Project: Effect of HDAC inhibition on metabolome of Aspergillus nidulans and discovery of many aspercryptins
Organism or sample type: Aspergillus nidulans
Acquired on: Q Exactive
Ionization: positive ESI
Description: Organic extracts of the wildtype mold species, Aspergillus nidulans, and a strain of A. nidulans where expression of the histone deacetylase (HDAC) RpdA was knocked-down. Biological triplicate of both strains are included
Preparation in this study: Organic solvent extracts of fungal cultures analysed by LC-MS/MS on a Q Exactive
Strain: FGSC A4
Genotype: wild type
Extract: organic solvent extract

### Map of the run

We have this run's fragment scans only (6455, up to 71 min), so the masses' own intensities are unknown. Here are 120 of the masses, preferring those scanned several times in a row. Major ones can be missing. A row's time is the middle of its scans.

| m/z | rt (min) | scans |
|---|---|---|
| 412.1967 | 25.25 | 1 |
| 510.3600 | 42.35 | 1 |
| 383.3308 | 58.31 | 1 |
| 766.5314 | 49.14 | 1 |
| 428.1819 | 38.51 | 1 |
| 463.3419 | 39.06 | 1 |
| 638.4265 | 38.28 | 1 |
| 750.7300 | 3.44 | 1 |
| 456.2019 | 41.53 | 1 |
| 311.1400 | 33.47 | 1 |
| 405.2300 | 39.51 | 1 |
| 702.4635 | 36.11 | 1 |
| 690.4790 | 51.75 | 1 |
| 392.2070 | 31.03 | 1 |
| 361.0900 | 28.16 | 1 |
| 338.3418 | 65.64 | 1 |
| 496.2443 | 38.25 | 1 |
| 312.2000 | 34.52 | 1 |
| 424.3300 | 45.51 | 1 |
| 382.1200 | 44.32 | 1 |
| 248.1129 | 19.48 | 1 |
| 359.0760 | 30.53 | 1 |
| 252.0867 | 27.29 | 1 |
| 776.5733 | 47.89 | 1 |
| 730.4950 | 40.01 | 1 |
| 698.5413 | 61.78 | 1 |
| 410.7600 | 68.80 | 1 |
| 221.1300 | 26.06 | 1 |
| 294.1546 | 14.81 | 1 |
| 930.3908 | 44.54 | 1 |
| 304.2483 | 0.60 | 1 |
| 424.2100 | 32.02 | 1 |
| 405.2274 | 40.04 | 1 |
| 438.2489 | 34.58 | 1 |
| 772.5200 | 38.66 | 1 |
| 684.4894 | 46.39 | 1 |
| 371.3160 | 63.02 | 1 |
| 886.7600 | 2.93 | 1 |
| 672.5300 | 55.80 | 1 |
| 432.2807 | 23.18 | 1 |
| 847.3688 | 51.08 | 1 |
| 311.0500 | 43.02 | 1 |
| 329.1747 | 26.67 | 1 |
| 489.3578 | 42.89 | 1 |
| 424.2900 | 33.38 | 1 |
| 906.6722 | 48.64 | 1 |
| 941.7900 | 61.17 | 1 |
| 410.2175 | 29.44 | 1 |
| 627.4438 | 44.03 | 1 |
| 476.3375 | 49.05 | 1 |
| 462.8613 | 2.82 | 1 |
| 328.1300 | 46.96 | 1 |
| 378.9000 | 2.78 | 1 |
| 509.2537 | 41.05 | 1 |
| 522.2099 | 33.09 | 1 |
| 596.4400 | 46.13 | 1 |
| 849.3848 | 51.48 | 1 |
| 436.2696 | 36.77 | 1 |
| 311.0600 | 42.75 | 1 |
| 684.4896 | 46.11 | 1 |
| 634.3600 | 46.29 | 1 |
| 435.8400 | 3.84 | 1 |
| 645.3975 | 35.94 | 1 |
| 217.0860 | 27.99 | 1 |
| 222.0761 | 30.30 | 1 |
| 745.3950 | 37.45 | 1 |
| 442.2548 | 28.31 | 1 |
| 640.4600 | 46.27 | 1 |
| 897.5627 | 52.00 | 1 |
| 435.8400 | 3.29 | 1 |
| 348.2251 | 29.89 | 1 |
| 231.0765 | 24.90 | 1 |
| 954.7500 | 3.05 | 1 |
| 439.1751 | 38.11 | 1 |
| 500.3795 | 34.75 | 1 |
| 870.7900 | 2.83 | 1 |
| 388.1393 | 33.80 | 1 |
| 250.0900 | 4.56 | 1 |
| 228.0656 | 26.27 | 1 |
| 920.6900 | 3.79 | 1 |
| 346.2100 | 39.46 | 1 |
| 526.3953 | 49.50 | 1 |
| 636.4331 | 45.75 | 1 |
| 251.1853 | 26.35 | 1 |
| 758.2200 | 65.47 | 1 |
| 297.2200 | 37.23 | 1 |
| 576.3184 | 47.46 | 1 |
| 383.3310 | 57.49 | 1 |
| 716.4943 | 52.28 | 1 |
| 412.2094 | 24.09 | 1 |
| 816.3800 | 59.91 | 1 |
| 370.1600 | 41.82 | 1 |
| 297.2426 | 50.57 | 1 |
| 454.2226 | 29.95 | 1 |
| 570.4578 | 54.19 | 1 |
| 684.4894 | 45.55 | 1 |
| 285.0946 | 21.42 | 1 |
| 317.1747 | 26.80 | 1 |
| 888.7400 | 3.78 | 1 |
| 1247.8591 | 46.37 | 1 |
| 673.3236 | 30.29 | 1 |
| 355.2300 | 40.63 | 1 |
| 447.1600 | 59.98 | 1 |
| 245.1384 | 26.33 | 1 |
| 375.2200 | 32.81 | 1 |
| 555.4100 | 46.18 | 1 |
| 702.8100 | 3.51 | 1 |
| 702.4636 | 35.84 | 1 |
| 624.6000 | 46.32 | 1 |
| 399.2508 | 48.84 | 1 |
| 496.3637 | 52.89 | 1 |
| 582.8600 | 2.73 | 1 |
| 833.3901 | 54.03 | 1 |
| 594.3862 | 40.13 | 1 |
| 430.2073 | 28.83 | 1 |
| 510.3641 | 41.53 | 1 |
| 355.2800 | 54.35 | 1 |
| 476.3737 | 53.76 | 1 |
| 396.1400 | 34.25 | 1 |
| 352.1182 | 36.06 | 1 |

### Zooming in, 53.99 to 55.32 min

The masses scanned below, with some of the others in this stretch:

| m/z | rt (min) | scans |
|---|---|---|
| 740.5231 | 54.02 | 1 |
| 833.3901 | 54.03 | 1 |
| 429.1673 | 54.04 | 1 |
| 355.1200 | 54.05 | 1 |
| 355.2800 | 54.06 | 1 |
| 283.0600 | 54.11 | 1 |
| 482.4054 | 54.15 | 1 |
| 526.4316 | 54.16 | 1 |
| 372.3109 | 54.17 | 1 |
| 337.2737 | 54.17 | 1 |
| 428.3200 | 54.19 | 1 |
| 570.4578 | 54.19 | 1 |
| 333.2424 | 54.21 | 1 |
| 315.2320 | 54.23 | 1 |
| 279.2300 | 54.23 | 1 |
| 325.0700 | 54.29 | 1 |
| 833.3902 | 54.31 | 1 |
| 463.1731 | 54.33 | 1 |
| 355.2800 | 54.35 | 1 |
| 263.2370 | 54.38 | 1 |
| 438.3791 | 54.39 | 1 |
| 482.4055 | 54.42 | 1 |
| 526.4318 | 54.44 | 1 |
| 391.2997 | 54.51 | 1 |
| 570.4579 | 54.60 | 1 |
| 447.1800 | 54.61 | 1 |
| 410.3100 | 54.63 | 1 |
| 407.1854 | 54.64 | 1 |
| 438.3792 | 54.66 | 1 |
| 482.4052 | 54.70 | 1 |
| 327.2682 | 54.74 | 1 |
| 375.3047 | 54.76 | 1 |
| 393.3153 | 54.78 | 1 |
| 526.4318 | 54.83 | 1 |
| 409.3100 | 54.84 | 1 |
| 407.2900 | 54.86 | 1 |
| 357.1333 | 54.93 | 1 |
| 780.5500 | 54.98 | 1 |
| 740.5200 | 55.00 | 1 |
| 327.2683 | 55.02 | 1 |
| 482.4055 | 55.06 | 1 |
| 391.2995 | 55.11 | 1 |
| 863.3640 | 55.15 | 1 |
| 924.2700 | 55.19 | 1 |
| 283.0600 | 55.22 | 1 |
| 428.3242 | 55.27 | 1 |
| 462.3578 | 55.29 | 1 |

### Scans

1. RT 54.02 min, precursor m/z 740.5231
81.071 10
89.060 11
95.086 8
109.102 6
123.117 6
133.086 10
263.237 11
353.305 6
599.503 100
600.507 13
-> Lipid: PE 36:4 (C41H74NO8P, [M+H]+).
Peak formulas, by exact mass: 81.071 = C6H9+; 95.086 = C7H11+; 109.102 = C8H13+; 123.117 = C9H15+; 263.237 = C18H31O+; 353.305 = C22H41O3+; 599.503 = C39H67O4+

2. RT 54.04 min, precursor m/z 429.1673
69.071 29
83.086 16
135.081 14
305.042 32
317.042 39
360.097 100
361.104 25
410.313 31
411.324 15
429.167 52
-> Ion formula probably C25H26NaO5+. Confidence 0.60.
Peak formulas, by exact mass: 69.071 = C5H9+; 83.086 = C6H11+; 135.081 = C9H11O+; 305.042 = C16H10NaO5+; 317.042 = C17H10NaO5+; 360.097 = C20H17NaO5+•; 429.167 = precursor

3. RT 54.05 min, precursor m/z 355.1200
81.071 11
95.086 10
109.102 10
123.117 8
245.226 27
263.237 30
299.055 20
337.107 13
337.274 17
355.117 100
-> Small ions: 123.117 C9H15+, 109.102 C8H13+, 95.086 C7H11+, 81.071 C6H9+. Formula: undetermined. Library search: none.

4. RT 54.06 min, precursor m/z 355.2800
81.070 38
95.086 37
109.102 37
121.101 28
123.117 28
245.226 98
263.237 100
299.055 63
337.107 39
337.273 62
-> Small ions: 123.117 C9H15+, 121.101 C9H13+, 109.102 C8H13+, 95.086 C7H11+, 81.070 C6H9+. Formula: undetermined. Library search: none.

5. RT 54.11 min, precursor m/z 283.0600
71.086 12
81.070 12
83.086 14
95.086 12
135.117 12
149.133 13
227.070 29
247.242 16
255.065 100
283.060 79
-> Composition C16H11O5+; not identified further.

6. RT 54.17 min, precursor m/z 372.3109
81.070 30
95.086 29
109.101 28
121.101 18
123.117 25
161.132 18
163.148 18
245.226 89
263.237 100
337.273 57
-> Composition C21H42NO4+; not identified further. Confidence 1.00.
Peak formulas, by exact mass: 81.070 = C6H9+; 95.086 = C7H11+; 109.101 = C8H13+; 121.101 = C9H13+; 123.117 = C9H15+; 161.132 = C12H17+; 163.148 = C12H19+; 245.226 = C18H29+; 263.237 = C18H31O+; 337.273 = C21H37O3+ (H2O + NH3 lost)

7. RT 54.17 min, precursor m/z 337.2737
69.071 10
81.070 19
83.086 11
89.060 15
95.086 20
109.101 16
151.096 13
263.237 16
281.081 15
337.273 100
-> Composition C21H37O3+; not identified further. Confidence 1.00.
Peak formulas, by exact mass: 69.071 = C5H9+; 81.070 = C6H9+; 83.086 = C6H11+; 95.086 = C7H11+; 109.101 = C8H13+; 263.237 = C18H31O+ (C3H6O2 lost); 337.273 = precursor

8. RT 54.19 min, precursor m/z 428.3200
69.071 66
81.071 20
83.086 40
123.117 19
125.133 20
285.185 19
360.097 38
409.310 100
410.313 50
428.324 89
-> Small ions: 125.133 C9H17+, 123.117 C9H15+, 83.086 C6H11+, 81.071 C6H9+, 69.071 C5H9+. Formula: undetermined. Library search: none.

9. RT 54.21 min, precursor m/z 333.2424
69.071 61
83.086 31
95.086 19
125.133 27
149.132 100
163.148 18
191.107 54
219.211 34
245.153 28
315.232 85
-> Composition C21H33O3+; not identified further. Confidence 1.00. Likely class: Prenol lipids.
Peak formulas, by exact mass: 69.071 = C5H9+; 83.086 = C6H11+; 95.086 = C7H11+; 125.133 = C9H17+; 149.132 = C11H17+; 163.148 = C12H19+; 191.107 = C12H15O2+; 219.211 = C16H27+; 245.153 = C16H21O2+ (C5H12O lost); 315.232 = C21H31O2+ (H2O lost)

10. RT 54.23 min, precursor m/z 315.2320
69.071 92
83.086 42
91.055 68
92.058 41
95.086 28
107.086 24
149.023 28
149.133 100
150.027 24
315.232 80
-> Composition C21H31O2+; not identified further. Confidence 0.97.
Peak formulas, by exact mass: 69.071 = C5H9+; 83.086 = C6H11+; 91.055 = C7H7+; 95.086 = C7H11+; 107.086 = C8H11+; 149.133 = C11H17+; 315.232 = precursor

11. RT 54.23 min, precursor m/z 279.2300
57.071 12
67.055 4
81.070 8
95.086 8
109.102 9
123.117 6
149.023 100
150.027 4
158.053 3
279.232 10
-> Ion formula probably C18H31O2+. Some main peaks are unassigned, so the spectrum may be mixed.

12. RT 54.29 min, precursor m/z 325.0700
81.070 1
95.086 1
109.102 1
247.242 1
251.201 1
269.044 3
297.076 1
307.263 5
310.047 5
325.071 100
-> [M+H]+ of C18H12O6; a weak lead is Sterigmatocystin, COc1cc2c(c3oc4cccc(O)c4c(=O)c13)C1C=COC1O2 or something close to it.

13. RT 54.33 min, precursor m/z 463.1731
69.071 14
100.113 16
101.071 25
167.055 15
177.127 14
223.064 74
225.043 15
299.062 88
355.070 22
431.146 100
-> Precursor loses CH4O to 431.146. Small ions: 101.071 C4H9N2O+, 100.113 C6H14N+, 69.071 C5H9+. Formula: undetermined. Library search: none.

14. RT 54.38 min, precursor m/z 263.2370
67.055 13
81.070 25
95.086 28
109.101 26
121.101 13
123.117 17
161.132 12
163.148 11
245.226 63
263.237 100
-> Composition C18H31O+; not identified further. Confidence 1.00. Likely class: Fatty Acyls. Possibly formed in the source.
Peak formulas, by exact mass: 67.055 = C5H7+; 81.070 = C6H9+; 95.086 = C7H11+; 109.101 = C8H13+; 121.101 = C9H13+; 123.117 = C9H15+; 161.132 = C12H17+; 163.148 = C12H19+; 245.226 = C18H29+ (H2O lost); 263.237 = precursor

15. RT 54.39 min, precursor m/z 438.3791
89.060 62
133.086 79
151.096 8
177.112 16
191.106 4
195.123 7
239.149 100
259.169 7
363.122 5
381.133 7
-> C23H52NO6+; most likely C23H48O6 as [M+NH4]+. No structure assigned. Confidence 0.92. Likely class: Organooxygen compounds.
Structure candidates for C23H48O6 [M+NH4]+, most likely first: 2-[2-[2-[2-(2-tridecoxyethoxy)ethoxy]ethoxy]ethoxy]ethanol, CCCCCCCCCCCCCOCCOCCOCCOCCOCCO: 0.22; CCCCCCCCCCCC(C)OCCOCCOCCOCCOCCO (in silico): 0.05; other: 0.73
Peak formulas, by exact mass: 151.096 = C6H15O4+; 195.123 = C8H19O5+; 239.149 = C10H23O6+

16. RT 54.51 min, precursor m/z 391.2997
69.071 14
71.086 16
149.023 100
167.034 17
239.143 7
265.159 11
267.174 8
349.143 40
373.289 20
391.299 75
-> Ion formula probably C28H39O+. Another ion of the same compound would help confirm this. Some main peaks are unassigned, so the spectrum may be mixed.

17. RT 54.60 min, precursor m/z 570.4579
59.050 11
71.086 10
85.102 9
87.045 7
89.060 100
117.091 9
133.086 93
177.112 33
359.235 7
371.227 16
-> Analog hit: Polidocanol | CCCCCCCCCCCCOCCOCCOCCOCCOCCOCCOCCOCCOCCO | [M+NH4]+ | delta -30.0106 | -CH2O. Likely C29H60O9, observed as [M+NH4]+. The link is tentative.
Peak formulas, by exact mass: 59.050 = C3H7O+; 71.086 = C5H11+; 85.102 = C6H13+; 87.045 = C4H7O2+; 89.060 = C4H9O2+; 117.091 = C6H13O2+; 133.086 = C6H13O3+; 177.112 = C8H17O4+; 371.227 = C16H35O9+

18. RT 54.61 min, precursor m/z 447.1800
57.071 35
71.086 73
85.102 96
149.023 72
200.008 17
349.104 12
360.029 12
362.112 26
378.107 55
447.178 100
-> Small ions: 85.102 C6H13+, 71.086 C5H11+, 57.071 C4H9+. Formula: undetermined. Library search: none.

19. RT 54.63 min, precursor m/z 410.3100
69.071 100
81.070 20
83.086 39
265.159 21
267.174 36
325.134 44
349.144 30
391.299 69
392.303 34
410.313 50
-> Small ions: 83.086 C6H11+, 81.070 C6H9+, 69.071 C5H9+. Formula: undetermined. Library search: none.

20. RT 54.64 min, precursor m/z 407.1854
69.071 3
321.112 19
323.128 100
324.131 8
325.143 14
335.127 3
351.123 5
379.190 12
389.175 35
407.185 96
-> [M+H]+ of C25H26O5; a weak lead is Shamixanthone, C=C(C)C1COc2c(C)cc3oc4c(CC=C(C)C)ccc(O)c4c(=O)c3c2C1O or something close to it. Confidence 0.51.
Structure candidates for C25H26O5 [M+H]+, most likely first: Shamixanthone, C=C(C)C1COc2c(C)cc3oc4c(CC=C(C)C)ccc(O)c4c(=O)c3c2C1O: 0.28; other: 0.72
Peak formulas, by exact mass: 321.112 = C20H17O4+ (C5H10O lost); 323.128 = C20H19O4+ (C5H8O lost); 325.143 = C20H21O4+ (C5H6O lost); 351.123 = C21H19O5+ (C4H8 lost); 379.190 = C24H27O4+ (CO lost); 389.175 = C25H25O4+ (H2O lost); 407.185 = precursor

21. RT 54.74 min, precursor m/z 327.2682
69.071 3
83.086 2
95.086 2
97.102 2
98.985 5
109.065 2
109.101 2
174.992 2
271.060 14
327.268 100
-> Small ions: 109.101 C8H13+, 109.065 C7H9O+, 97.102 C7H13+, 95.086 C7H11+, 83.086 C6H11+, 69.071 C5H9+. Formula: undetermined. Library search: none.

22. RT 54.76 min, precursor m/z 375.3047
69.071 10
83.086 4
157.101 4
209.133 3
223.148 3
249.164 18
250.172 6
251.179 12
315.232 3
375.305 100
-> Composition C28H39+; not identified further. Confidence 1.00.
Peak formulas, by exact mass: 69.071 = C5H9+; 83.086 = C6H11+; 157.101 = C12H13+; 209.133 = C16H17+; 223.148 = C17H19+; 249.164 = C19H21+; 250.172 = C19H22+•; 251.179 = C19H23+; 375.305 = precursor

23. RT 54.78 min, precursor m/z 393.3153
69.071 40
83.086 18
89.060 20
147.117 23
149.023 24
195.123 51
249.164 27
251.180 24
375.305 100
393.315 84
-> Composition C28H41O+; not identified further. Confidence 0.97.
Peak formulas, by exact mass: 69.071 = C5H9+; 83.086 = C6H11+; 147.117 = C11H15+; 249.164 = C19H21+; 251.180 = C19H23+; 375.305 = C28H39+ (H2O lost); 393.315 = precursor

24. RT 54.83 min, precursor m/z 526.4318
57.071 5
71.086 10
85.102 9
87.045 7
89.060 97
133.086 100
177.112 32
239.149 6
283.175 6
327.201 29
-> C27H60NO8+; most likely C27H56O8 as [M+NH4]+. No structure assigned. Confidence 0.97. Likely class: Organooxygen compounds.
Structure candidates for C27H56O8 [M+NH4]+, most likely first: CCCCCCCCCCCCCOCCOCCOCCOCCOCCOCCOCCO: 0.19; CCCCCCCCCCCC(C)OCCOCCOCCOCCOCCOCCOCCO (in silico): 0.10; other: 0.71
Peak formulas, by exact mass: 57.071 = C4H9+; 71.086 = C5H11+; 85.102 = C6H13+; 87.045 = C4H7O2+; 239.149 = C10H23O6+; 283.175 = C12H27O7+; 327.201 = C14H31O8+

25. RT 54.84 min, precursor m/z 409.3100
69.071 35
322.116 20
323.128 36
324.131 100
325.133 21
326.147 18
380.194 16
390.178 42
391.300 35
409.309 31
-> Ion formula probably C28H41O2+.

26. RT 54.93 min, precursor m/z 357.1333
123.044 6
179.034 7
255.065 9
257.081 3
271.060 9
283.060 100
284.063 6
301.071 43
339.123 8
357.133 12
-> Composition C20H21O6+; not identified further. Confidence 1.00.
Peak formulas, by exact mass: 123.044 = C7H7O2+; 179.034 = C9H7O4+; 255.065 = C15H11O4+; 271.060 = C15H11O5+ (C5H10O lost); 283.060 = C16H11O5+ (C4H10O lost); 301.071 = C16H13O6+ (C4H8 lost); 339.123 = C20H19O5+ (H2O lost); 357.133 = precursor

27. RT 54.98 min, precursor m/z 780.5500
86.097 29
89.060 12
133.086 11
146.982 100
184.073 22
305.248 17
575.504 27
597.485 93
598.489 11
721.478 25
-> C42H80NNaO8P+; most likely C42H80NO8P as [M+Na]+. No structure assigned. Confidence 0.95. Likely class: Glycerophospholipids.
Peak formulas, by exact mass: 86.097 = C5H12N+; 146.982 = C2H5NaO4P+; 305.248 = C20H33O2+; 721.478 = C39H71NaO8P+ (C3H9N lost)

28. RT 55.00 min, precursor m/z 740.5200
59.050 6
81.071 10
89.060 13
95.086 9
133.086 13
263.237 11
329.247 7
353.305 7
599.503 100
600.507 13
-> Fragments are those of a phosphatidylethanolamine. Mass fits PE 36:4, C41H74NO8P, as [M+H]+.
Peak formulas, by exact mass: 59.050 = C3H7O+; 81.071 = C6H9+; 95.086 = C7H11+; 263.237 = C18H31O+; 329.247 = C22H33O2+; 353.305 = C22H41O3+; 599.503 = C39H67O4+

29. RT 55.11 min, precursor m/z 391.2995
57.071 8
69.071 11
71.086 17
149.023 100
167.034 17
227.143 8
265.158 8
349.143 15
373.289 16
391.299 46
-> Ion formula probably C28H39O+. Another ion of the same compound would help confirm this. Some main peaks are unassigned, so the spectrum may be mixed.

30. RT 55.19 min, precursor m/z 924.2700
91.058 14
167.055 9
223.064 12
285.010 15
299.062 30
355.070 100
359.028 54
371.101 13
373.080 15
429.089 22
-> Likely siloxane background ion. Confidence 0.95.

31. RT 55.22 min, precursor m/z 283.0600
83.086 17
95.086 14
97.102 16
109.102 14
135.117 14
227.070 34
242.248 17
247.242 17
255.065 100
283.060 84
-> Composition C16H11O5+; not identified further.

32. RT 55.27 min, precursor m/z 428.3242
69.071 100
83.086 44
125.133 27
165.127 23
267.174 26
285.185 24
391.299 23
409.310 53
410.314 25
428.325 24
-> Ion formula probably C28H43O3+. The selected precursor is its M+1 isotope peak. Confidence 0.79.

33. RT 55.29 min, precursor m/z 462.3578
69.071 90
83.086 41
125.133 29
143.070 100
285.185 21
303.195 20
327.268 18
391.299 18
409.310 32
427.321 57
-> Composition C28H48NO4+; not identified further. Confidence 1.00.
Peak formulas, by exact mass: 69.071 = C5H9+; 83.086 = C6H11+; 125.133 = C9H17+; 143.070 = C7H11O3+; 303.195 = C19H27O3+; 327.268 = C23H35O+; 391.299 = C28H39O+; 409.310 = C28H41O2+ (2 H2O + NH3 lost); 427.321 = C28H43O3+ (H2O + NH3 lost)

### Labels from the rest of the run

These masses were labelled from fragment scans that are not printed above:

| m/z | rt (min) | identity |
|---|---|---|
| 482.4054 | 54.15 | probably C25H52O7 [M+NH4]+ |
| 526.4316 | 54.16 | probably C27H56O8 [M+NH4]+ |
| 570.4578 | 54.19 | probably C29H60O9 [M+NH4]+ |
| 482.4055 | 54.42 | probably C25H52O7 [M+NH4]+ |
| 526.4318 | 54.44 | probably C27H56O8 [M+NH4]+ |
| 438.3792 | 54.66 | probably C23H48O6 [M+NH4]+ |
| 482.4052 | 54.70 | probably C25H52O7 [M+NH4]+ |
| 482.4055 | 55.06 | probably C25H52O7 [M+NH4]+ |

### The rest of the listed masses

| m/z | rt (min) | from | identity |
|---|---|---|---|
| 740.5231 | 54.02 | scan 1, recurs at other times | PE 36:4, C41H74NO8P [M+H]+ (perhaps background, or a peak's tail) |
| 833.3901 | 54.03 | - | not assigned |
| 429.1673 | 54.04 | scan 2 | tentatively C25H26NaO5+ |
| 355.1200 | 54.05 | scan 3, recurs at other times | not assigned (perhaps background, or a peak's tail) |
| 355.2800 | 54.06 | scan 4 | not assigned |
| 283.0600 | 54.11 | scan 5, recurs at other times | probably C16H11O5+ (perhaps background, or a peak's tail) |
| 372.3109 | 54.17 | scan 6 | C21H42NO4+ |
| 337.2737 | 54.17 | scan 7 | C21H37O3+ |
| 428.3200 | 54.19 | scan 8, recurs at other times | not assigned (perhaps background, or a peak's tail) |
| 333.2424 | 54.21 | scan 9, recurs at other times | C21H33O3+ (perhaps background, or a peak's tail) |
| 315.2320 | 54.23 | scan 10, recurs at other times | C21H31O2+ (perhaps background, or a peak's tail) |
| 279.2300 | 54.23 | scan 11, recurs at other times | tentatively C18H31O2+ (the spectrum may be mixed) (perhaps background, or a peak's tail) |
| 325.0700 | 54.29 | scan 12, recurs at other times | tentatively Sterigmatocystin or an isomer, C18H12O6 [M+H]+ (perhaps background, or a peak's tail) |
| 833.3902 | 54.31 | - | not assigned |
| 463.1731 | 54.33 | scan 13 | not assigned |
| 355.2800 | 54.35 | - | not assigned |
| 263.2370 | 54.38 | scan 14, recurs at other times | C18H31O+ (perhaps background, or a peak's tail) |
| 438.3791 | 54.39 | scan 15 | probably C23H48O6 [M+NH4]+ |
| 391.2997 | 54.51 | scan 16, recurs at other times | tentatively C28H39O+ (the spectrum may be mixed) (perhaps background, or a peak's tail) |
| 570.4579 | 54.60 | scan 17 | probably C29H60O9 [M+NH4]+ |
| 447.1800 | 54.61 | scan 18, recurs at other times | not assigned (perhaps background, or a peak's tail) |
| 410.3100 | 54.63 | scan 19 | not assigned |
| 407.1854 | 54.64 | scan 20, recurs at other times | tentatively Shamixanthone or an isomer, C25H26O5 [M+H]+ (perhaps background, or a peak's tail) |
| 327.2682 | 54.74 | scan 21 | not assigned |
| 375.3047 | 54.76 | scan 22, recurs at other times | C28H39+ (perhaps background, or a peak's tail) |
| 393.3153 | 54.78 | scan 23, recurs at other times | C28H41O+ (perhaps background, or a peak's tail) |
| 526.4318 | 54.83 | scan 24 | probably C27H56O8 [M+NH4]+ |
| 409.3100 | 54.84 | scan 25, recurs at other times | tentatively C28H41O2+ (perhaps background, or a peak's tail) |
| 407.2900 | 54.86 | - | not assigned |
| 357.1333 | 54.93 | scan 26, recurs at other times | C20H21O6+ (perhaps background, or a peak's tail) |
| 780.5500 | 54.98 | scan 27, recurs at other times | probably C42H80NO8P [M+Na]+ (perhaps background, or a peak's tail) |
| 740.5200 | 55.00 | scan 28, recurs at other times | PE 36:4, C41H74NO8P [M+H]+ (perhaps background, or a peak's tail) |
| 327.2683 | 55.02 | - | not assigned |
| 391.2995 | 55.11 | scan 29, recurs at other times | tentatively C28H39O+ (the spectrum may be mixed) (perhaps background, or a peak's tail) |
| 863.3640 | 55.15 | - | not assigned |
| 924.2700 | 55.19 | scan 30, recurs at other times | probably a siloxane background ion (perhaps background, or a peak's tail) |
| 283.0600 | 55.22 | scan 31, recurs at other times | probably C16H11O5+ (perhaps background, or a peak's tail) |
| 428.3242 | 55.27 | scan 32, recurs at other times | perhaps an isotope peak of C28H43O3+ (perhaps background, or a peak's tail) |
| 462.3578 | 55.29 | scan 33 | C28H48NO4+ |